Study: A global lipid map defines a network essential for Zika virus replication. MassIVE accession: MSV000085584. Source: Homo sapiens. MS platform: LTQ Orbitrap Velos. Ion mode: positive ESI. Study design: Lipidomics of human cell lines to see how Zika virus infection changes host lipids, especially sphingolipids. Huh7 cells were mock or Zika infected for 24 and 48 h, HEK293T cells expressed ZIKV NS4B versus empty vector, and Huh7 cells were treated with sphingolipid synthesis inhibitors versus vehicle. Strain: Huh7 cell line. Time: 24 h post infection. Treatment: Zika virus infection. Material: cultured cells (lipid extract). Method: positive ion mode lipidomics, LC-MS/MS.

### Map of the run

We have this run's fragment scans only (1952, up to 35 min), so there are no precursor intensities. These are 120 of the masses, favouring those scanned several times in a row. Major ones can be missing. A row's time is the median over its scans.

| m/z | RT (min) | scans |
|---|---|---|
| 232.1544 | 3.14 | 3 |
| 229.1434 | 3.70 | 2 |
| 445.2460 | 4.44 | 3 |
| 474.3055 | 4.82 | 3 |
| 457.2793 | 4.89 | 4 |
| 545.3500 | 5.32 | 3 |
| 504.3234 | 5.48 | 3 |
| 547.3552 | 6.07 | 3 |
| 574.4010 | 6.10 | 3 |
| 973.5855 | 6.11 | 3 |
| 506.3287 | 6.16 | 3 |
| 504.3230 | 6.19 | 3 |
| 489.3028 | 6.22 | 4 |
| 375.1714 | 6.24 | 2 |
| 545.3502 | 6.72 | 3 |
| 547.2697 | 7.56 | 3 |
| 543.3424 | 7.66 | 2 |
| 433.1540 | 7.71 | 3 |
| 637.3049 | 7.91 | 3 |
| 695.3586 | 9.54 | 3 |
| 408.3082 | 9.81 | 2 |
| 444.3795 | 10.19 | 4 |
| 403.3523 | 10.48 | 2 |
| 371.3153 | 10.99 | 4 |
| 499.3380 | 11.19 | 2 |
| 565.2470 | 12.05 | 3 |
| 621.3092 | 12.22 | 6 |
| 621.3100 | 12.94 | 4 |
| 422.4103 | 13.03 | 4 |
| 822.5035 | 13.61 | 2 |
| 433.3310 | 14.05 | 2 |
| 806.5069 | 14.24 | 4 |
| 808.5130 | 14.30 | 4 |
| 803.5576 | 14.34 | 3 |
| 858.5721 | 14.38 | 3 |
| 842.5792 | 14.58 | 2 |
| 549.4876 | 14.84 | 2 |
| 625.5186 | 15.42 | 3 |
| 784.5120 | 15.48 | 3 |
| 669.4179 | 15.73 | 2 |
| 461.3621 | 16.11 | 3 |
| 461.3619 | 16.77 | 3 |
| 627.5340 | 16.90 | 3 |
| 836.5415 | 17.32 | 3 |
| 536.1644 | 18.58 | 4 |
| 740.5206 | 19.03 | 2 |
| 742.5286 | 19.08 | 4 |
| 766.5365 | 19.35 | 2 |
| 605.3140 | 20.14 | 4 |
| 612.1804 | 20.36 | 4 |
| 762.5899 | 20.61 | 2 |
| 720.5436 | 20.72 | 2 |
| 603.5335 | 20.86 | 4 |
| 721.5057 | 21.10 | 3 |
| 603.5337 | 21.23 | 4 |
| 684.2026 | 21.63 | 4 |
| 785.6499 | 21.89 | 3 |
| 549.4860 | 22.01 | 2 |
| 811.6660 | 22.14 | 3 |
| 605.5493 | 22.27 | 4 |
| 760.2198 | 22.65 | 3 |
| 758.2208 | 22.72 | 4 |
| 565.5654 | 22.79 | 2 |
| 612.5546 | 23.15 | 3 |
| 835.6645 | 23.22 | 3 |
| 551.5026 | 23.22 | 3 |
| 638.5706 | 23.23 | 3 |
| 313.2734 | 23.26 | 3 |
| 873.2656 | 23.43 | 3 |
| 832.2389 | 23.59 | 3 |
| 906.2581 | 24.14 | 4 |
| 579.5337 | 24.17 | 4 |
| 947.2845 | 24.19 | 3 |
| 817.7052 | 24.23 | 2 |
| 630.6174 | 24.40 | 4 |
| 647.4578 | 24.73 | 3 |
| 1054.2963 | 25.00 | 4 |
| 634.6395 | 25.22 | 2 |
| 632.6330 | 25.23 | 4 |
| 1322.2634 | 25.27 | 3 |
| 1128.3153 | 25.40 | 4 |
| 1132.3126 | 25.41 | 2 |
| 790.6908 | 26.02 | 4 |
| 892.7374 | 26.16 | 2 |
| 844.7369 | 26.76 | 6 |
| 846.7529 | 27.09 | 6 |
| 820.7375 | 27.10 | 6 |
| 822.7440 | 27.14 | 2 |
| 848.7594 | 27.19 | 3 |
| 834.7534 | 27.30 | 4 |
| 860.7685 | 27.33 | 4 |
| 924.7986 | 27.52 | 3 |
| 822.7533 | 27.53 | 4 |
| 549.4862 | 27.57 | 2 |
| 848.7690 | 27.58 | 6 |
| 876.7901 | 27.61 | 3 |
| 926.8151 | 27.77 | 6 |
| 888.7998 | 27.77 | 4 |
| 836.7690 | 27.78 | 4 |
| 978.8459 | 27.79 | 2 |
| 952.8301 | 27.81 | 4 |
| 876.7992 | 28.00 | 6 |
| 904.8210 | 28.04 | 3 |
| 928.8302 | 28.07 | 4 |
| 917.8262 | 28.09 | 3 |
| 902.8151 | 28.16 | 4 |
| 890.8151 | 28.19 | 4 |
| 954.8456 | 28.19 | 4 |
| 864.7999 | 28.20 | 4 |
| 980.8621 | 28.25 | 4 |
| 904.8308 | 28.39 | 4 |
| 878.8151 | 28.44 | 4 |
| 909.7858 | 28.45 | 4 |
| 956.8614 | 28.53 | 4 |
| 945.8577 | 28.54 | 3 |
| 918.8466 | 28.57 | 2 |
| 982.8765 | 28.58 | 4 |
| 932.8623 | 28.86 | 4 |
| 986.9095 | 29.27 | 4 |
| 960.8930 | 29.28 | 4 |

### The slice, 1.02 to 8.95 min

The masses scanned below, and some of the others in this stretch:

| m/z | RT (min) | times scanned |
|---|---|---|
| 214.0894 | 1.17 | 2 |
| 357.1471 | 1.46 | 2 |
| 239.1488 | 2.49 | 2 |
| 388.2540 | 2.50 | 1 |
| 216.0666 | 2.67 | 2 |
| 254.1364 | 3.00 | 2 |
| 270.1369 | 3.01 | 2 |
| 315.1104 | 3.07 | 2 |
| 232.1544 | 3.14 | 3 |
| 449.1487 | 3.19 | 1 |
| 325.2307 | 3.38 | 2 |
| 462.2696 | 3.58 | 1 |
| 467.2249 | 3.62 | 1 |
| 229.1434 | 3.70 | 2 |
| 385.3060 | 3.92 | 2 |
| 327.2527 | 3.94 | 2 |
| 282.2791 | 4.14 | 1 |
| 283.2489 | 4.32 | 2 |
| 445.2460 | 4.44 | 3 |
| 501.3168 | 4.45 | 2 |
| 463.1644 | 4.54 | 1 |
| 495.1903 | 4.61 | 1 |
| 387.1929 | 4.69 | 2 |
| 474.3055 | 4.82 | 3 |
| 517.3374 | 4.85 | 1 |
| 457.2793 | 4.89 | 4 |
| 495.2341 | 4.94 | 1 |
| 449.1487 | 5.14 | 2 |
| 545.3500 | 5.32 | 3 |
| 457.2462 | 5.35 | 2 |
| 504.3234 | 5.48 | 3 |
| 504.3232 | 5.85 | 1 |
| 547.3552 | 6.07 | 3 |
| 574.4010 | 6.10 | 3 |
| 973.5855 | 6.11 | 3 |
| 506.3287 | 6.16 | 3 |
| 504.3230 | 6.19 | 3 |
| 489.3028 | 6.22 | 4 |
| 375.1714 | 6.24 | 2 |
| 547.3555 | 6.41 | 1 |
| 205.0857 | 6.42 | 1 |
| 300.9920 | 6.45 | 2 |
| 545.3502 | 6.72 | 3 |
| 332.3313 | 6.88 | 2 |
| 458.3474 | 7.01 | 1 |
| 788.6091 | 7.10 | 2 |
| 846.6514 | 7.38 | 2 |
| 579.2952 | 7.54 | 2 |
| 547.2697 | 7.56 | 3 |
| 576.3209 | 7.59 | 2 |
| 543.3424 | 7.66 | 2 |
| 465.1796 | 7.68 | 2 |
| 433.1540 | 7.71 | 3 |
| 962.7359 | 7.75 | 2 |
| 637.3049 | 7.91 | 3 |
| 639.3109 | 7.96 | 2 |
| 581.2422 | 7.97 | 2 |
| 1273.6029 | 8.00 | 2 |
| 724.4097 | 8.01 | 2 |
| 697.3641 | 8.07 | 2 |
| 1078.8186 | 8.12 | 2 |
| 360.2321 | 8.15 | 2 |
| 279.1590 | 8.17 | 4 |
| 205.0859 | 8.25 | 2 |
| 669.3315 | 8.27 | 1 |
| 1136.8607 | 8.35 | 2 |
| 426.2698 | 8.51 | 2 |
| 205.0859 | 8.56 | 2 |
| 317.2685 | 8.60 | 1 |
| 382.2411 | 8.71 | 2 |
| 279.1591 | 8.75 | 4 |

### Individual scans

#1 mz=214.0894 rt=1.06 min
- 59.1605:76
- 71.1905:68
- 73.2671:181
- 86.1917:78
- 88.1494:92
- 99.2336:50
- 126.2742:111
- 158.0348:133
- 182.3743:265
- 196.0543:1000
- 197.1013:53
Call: Tentative composition C10H16NO2S+. Estimated probability 0.55.
Peaks: 196.0543: C10H12O2S+•

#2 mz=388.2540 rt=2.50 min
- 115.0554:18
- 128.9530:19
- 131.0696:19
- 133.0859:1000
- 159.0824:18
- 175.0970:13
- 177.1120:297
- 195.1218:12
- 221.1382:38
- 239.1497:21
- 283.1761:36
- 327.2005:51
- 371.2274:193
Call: C16H34O9, seen as [M+NH4]+; assigned to Octaethylene glycol, OCCOCCOCCOCCOCCOCCOCCOCCO. Estimated probability 0.92. Class: Organooxygen compounds.
Peaks: 371.2274: C16H35O9+ loss of NH3 | 327.2005: C14H31O8+ (piece *OCCOCCOCCOCCOCCOCCOCCO) | 177.1120: C8H17O4+ (piece *CCOCCOCCOCCO) | 133.0859: C6H13O3+ (piece *CCOCCOCCO)
Structure candidates for C16H34O9 [M+NH4]+, most likely first: Octaethylene glycol, OCCOCCOCCOCCOCCOCCOCCOCCO (0.92) | other (0.08)

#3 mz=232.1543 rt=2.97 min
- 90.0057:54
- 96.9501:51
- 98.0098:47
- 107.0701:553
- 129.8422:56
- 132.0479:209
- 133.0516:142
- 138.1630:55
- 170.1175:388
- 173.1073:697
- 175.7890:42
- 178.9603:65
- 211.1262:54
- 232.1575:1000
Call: By mass alone: 173.1073 C11H13N2+, 170.1175 C9H16NO2+, 107.0701 C4H11O3+.

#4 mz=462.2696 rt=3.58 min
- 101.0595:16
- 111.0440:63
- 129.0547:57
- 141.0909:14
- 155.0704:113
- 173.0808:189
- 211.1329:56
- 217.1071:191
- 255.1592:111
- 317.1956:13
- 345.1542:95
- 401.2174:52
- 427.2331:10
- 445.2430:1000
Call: Likely formula C22H36O9 ([M+NH4]+, ion C22H40NO9+). Estimated probability 0.82.
Peaks: 445.2430: C22H37O9+ loss of NH3 | 401.2174: C20H33O8+ loss of C2H7NO | 345.1542: C16H25O8+ | 255.1592: C14H23O4+ | 217.1071: C10H17O5+ | 211.1329: C12H19O3+ | 173.0808: C8H13O4+ | 155.0704: C8H11O3+ | 129.0547: C6H9O3+ | 111.0440: C6H7O2+

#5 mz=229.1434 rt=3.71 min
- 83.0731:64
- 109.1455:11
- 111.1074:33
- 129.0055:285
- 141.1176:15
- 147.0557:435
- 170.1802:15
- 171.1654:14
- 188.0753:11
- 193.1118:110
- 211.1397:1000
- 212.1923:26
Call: The ion is C12H21O4+. A better scan would help confirm this. Some main peaks are unassigned, so the spectrum may be mixed.

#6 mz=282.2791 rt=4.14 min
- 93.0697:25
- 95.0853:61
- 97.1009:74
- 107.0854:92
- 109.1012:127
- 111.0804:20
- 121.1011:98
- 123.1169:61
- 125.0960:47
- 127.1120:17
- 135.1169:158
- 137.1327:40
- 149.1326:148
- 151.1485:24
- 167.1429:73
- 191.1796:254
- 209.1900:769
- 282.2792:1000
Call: Tentative composition C18H36NO+. Estimated probability 0.57.
Peaks: 282.2792: C18H36NO+ precursor | 209.1900: C14H25O+ loss of C4H11N | 167.1429: C11H19O+ | 149.1326: C11H17+ | 137.1327: C10H17+ | 135.1169: C10H15+ | 125.0960: C8H13O+ | 123.1169: C9H15+ | 121.1011: C9H13+ | 109.1012: C8H13+ | 107.0854: C8H11+ | 97.1009: C7H13+ | 95.0853: C7H11+

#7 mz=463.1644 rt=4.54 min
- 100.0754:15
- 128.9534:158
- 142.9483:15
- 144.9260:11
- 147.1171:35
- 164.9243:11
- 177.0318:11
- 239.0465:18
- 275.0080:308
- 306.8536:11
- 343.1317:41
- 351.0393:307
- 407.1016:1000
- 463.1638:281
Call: Formula candidates: C17H33N2NaO7PS+, score 0.10. Losses from the precursor: C4H8 to 407.1016.

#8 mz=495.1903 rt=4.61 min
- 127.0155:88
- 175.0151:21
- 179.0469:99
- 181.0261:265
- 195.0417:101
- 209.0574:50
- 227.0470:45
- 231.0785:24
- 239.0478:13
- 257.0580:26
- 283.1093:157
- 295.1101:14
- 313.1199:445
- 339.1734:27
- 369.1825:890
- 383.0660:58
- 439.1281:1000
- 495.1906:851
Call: Formula candidates: C21H37O9P2+, score 0.85. The first would be C21H36O9P2 as [M+H]+. If C21H37O9P2+: peaks explained: 439.1281 C17H29O9P2+, 383.0660 C13H21O9P2+, 369.1825 C19H30O5P+, 313.1199 C15H22O5P+, 283.1093 C14H20O4P+, 227.0470 C10H12O4P+, 209.0574 C7H14O5P+, 195.0417 C6H12O5P+, 181.0261 C5H10O5P+, 179.0469 C6H12O4P+, 127.0155 C2H8O4P+. Losses from the precursor: C4H8 to 439.1281.

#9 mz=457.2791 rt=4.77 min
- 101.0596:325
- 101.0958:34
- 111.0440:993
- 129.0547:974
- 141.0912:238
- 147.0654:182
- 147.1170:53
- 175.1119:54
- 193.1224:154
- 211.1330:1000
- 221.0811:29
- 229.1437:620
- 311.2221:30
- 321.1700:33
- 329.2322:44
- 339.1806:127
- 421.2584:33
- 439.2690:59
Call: Tentative composition C24H41O8+. Estimated probability 0.82.
Peaks: 439.2690: C24H39O7+ loss of H2O | 339.1806: C18H27O6+ | 329.2322: C18H33O5+ | 229.1437: C12H21O4+ | 211.1330: C12H19O3+ | 193.1224: C12H17O2+ | 175.1119: C12H15O+ | 147.1170: C11H15+ | 147.0654: C6H11O4+ | 141.0912: C8H13O2+ | 129.0547: C6H9O3+ | 111.0440: C6H7O2+ | 101.0596: C5H9O2+

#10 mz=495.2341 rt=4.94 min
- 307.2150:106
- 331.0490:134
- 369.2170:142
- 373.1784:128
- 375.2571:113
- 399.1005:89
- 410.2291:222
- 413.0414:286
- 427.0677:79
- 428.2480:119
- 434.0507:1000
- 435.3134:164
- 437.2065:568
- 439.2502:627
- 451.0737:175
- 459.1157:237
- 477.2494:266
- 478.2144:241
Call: Tentative composition C24H40KO8+. Another ion of the same compound would help confirm this.

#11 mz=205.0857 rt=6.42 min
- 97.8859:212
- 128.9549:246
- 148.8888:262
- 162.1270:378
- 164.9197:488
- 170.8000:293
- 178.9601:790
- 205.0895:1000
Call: Reads as inorganic or metal-containing ion. A better scan would help confirm this. Estimated probability 0.78.

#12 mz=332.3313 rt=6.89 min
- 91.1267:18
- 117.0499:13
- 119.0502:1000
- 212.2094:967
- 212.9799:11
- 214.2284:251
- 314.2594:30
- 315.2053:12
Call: The ion is C23H42N+. A better scan would help confirm this. Some main peaks are unassigned, so the spectrum may be mixed.

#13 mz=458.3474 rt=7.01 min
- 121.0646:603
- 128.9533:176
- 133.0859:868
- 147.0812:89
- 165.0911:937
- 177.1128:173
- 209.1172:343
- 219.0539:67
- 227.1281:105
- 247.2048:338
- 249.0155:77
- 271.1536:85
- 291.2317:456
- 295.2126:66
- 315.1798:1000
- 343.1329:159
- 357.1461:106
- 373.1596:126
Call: Likely formula C25H44O6 ([M+NH4]+, ion C25H48NO6+). Estimated probability 0.98. Class: Benzene and substituted derivatives.
Peaks: 315.1798: C16H27O6+ | 295.2126: C14H31O6+ | 271.1536: C14H23O5+ | 247.2048: C17H27O+ | 227.1281: C12H19O4+ | 209.1172: C12H17O3+ | 165.0911: C10H13O2+ | 147.0812: C10H11O+ | 121.0646: C8H9O+
Structure candidates for C25H44O6 [M+NH4]+, most likely first: CCCCCCC(C)(C)c1ccc(OCCOCCOCCOCCOCCO)cc1 (0.43) | CCCCCCCCCc1ccc(OCCOCCOCCOCCOCCO)cc1 (0.11) | CCCCCC(C)(CC)c1ccc(OCCOCCOCCOCCOCCO)cc1 (0.04) | CCC(C)CCC(CC)c1ccc(OCCOCCOCCOCCOCCO)cc1 (0.04) | other (0.38)

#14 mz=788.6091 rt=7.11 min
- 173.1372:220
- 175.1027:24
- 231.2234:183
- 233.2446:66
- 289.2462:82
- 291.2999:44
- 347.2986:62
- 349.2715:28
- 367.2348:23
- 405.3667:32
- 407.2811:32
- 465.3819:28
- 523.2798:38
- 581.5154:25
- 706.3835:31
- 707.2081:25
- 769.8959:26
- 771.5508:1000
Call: Tentative composition C40H86NO13+. A better scan would help confirm this. Some main peaks are unassigned, so the spectrum may be mixed.

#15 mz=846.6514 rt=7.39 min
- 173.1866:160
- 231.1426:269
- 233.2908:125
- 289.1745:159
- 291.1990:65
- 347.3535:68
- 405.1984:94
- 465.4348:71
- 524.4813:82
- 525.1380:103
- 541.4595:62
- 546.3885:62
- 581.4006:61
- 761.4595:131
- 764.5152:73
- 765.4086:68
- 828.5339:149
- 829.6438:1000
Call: Tentative composition C43H92NO14+. A better scan would help confirm this.

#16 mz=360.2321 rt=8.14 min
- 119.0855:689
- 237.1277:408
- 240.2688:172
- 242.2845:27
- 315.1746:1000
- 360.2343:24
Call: Tentative composition C25H30NO+. Estimated probability 0.55.
Peaks: 360.2343: C25H30NO+ precursor | 315.1746: C23H23O+ loss of C2H7N | 237.1277: C17H17O+ | 119.0855: C9H11+

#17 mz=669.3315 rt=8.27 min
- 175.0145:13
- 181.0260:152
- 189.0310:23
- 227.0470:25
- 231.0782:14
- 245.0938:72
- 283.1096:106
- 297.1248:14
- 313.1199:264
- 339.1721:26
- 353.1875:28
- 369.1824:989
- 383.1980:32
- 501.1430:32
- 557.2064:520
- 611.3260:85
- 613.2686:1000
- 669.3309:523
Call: Formula candidates: C41H46N2NaO5+, score 0.09. Losses from the precursor: C4H8 to 613.2686.

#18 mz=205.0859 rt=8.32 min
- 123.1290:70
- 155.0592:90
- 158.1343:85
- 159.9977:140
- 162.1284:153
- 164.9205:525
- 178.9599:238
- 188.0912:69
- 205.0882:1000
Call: Reads as inorganic or metal-containing ion. A better scan would help confirm this. Estimated probability 0.78.

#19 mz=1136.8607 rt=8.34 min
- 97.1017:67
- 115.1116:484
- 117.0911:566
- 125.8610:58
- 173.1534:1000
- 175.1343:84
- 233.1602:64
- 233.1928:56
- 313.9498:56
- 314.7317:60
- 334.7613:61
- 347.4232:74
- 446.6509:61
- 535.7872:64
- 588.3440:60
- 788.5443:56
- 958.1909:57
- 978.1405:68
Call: By mass alone: 173.1534 C10H21O2+, 117.0911 C6H13O2+, 115.1116 C7H15O+, 97.1017 C7H13+.

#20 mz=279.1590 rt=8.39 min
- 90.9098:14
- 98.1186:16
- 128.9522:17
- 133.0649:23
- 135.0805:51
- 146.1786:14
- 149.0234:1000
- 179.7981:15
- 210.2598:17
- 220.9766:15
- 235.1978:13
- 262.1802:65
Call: Likely formula C16H22O4 ([M+H]+, ion C16H23O4+). Estimated probability 0.97. Class: Benzene and substituted derivatives.
Peaks: 149.0234: C8H5O3+ | 135.0805: C9H11O+

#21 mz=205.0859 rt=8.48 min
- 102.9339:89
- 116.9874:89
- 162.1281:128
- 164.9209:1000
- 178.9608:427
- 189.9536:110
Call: Reads as inorganic or metal-containing ion. Estimated probability 0.80.

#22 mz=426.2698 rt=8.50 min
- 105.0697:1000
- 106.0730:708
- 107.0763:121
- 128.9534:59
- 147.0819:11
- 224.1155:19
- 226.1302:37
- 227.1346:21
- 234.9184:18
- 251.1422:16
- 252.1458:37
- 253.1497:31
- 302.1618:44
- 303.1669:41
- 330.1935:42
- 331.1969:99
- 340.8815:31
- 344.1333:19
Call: By mass alone: 105.0697 C8H9+.

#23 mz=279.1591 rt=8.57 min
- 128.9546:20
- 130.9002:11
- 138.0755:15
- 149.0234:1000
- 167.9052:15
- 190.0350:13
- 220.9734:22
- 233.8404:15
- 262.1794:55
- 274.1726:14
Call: Likely formula C16H22O4 ([M+H]+, ion C16H23O4+). Estimated probability 0.72. Class: Benzene and substituted derivatives. A better scan would help confirm this.
Peaks: 149.0234: C8H5O3+
Structure candidates for C16H22O4 [M+H]+, most likely first: Dibutyl phthalate, CCCCOC(=O)c1ccccc1C(=O)OCCCC (0.22) | Diisobutyl phthalate, CC(C)COC(=O)c1ccccc1C(=O)OCC(C)C (0.05) | Octyl hydrogen phthalate, CCCCCCCCOC(=O)c1ccccc1C(=O)O (0.05) | other (0.68)

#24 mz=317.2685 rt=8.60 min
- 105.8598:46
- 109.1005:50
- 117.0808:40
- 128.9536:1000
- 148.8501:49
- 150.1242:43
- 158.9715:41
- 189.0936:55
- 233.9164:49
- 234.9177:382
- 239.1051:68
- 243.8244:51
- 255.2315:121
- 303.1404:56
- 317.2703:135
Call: The ion is C18H37O4+. A better scan would help confirm this.

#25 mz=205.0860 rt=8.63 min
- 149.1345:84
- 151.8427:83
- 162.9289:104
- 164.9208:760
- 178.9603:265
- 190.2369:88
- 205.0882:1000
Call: Reads as inorganic or metal-containing ion. Estimated probability 0.80.

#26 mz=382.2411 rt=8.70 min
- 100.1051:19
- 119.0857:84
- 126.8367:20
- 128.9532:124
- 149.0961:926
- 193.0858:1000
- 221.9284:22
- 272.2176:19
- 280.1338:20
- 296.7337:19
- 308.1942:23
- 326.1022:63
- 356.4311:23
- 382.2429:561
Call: Formula candidates: C21H36NO3S+, score 0.43. By mass alone: 149.0961 C10H13O+, 119.0857 C9H11+.

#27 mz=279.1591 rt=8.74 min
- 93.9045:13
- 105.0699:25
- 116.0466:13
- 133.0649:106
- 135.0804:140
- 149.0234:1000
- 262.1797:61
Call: Likely formula C16H22O4 ([M+H]+, ion C16H23O4+). Estimated probability 0.77. Class: Benzene and substituted derivatives.
Peaks: 149.0234: C8H5O3+ | 135.0804: C9H11O+ | 133.0649: C9H9O+
Structure candidates for C16H22O4 [M+H]+, most likely first: Dibutyl phthalate, CCCCOC(=O)c1ccccc1C(=O)OCCCC (0.18) | Diisobutyl phthalate, CC(C)COC(=O)c1ccccc1C(=O)OCC(C)C (0.06) | Octyl hydrogen phthalate, CCCCCCCCOC(=O)c1ccccc1C(=O)O (0.06) | other (0.70)

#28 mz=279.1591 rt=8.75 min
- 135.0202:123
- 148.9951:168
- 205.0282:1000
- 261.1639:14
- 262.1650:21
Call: The ion is C16H23O4+. A better scan would help confirm this. Some main peaks are unassigned, so the spectrum may be mixed.

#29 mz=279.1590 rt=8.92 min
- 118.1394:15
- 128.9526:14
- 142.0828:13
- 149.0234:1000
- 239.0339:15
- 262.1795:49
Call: Likely formula C16H22O4 ([M+H]+, ion C16H23O4+). Estimated probability 0.98. Class: Benzene and substituted derivatives.
Peaks: 149.0234: C8H5O3+

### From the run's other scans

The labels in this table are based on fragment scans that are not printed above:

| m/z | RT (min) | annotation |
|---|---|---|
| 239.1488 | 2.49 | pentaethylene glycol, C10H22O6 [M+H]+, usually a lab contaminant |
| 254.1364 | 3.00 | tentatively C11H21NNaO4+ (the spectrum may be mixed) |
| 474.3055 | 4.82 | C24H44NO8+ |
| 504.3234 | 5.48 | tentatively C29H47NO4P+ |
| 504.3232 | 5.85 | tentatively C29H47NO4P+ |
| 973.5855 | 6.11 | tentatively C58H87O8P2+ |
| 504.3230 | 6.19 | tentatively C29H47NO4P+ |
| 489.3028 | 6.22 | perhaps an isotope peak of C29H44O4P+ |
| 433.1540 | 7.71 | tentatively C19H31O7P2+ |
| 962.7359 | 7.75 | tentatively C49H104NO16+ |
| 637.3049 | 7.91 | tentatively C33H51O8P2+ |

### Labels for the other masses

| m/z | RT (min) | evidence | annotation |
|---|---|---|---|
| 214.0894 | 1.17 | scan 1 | tentatively C10H16NO2S+ |
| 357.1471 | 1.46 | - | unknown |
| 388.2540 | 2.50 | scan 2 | Octaethylene glycol, C16H34O9 [M+NH4]+, usually a lab contaminant |
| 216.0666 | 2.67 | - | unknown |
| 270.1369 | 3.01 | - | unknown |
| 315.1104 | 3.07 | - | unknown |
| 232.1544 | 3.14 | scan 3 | unknown |
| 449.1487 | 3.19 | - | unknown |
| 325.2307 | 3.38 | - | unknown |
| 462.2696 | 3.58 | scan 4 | probably C22H36O9 [M+NH4]+ |
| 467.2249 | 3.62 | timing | probably [M+Na]+ of the molecule that gives 462.2696 (C22H36O9) |
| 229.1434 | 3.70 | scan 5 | probably C12H21O4+ (the spectrum may be mixed) |
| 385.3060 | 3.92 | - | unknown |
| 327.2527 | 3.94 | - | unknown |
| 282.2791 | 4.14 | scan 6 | tentatively C18H36NO+ |
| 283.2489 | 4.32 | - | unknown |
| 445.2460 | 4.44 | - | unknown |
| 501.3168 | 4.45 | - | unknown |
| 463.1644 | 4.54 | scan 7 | unknown |
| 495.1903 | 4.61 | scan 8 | unknown |
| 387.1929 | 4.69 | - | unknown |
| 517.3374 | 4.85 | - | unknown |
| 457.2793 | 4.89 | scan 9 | tentatively C24H41O8+ |
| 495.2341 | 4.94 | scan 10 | tentatively C24H40KO8+ |
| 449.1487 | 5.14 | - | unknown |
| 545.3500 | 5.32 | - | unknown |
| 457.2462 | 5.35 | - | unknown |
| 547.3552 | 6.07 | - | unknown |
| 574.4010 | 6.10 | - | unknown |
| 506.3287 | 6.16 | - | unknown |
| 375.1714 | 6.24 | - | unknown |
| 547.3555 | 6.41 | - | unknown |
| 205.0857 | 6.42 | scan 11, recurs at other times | probably an inorganic or metal-containing ion (perhaps background, or a peak's tail) |
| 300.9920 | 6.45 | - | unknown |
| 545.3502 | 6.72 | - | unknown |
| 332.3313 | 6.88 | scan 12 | probably C23H42N+ (the spectrum may be mixed) |
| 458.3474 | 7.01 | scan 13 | probably C25H44O6 [M+NH4]+ |
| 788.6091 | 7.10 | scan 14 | tentatively C40H86NO13+ (the spectrum may be mixed) |
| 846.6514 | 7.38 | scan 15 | tentatively C43H92NO14+ |
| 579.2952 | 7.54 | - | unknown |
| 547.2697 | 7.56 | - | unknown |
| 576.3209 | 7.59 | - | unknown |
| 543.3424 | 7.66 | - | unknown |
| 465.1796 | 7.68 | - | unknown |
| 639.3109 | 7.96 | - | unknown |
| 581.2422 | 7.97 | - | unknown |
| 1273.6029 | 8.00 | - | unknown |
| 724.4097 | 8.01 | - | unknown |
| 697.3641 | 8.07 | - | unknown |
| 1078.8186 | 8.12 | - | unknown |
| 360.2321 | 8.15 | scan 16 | tentatively C25H30NO+ |
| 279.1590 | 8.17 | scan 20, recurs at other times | probably C16H22O4 [M+H]+ (perhaps background, or a peak's tail) |
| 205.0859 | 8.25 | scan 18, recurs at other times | probably an inorganic or metal-containing ion (perhaps background, or a peak's tail) |
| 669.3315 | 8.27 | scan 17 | unknown |
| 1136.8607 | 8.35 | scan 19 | unknown |
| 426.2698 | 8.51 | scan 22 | unknown |
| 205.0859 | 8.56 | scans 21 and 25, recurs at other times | probably an inorganic or metal-containing ion (perhaps background, or a peak's tail) |
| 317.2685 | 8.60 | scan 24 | probably C18H37O4+ |
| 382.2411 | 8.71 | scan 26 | unknown |
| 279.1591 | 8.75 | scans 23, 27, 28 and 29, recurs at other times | probably C16H22O4 [M+H]+ (perhaps background, or a peak's tail) |

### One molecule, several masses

- At 3.58 min, 2 masses probably come from one molecule, C22H36O9: 462.2696 [M+NH4]+ and 467.2249 [M+Na]+.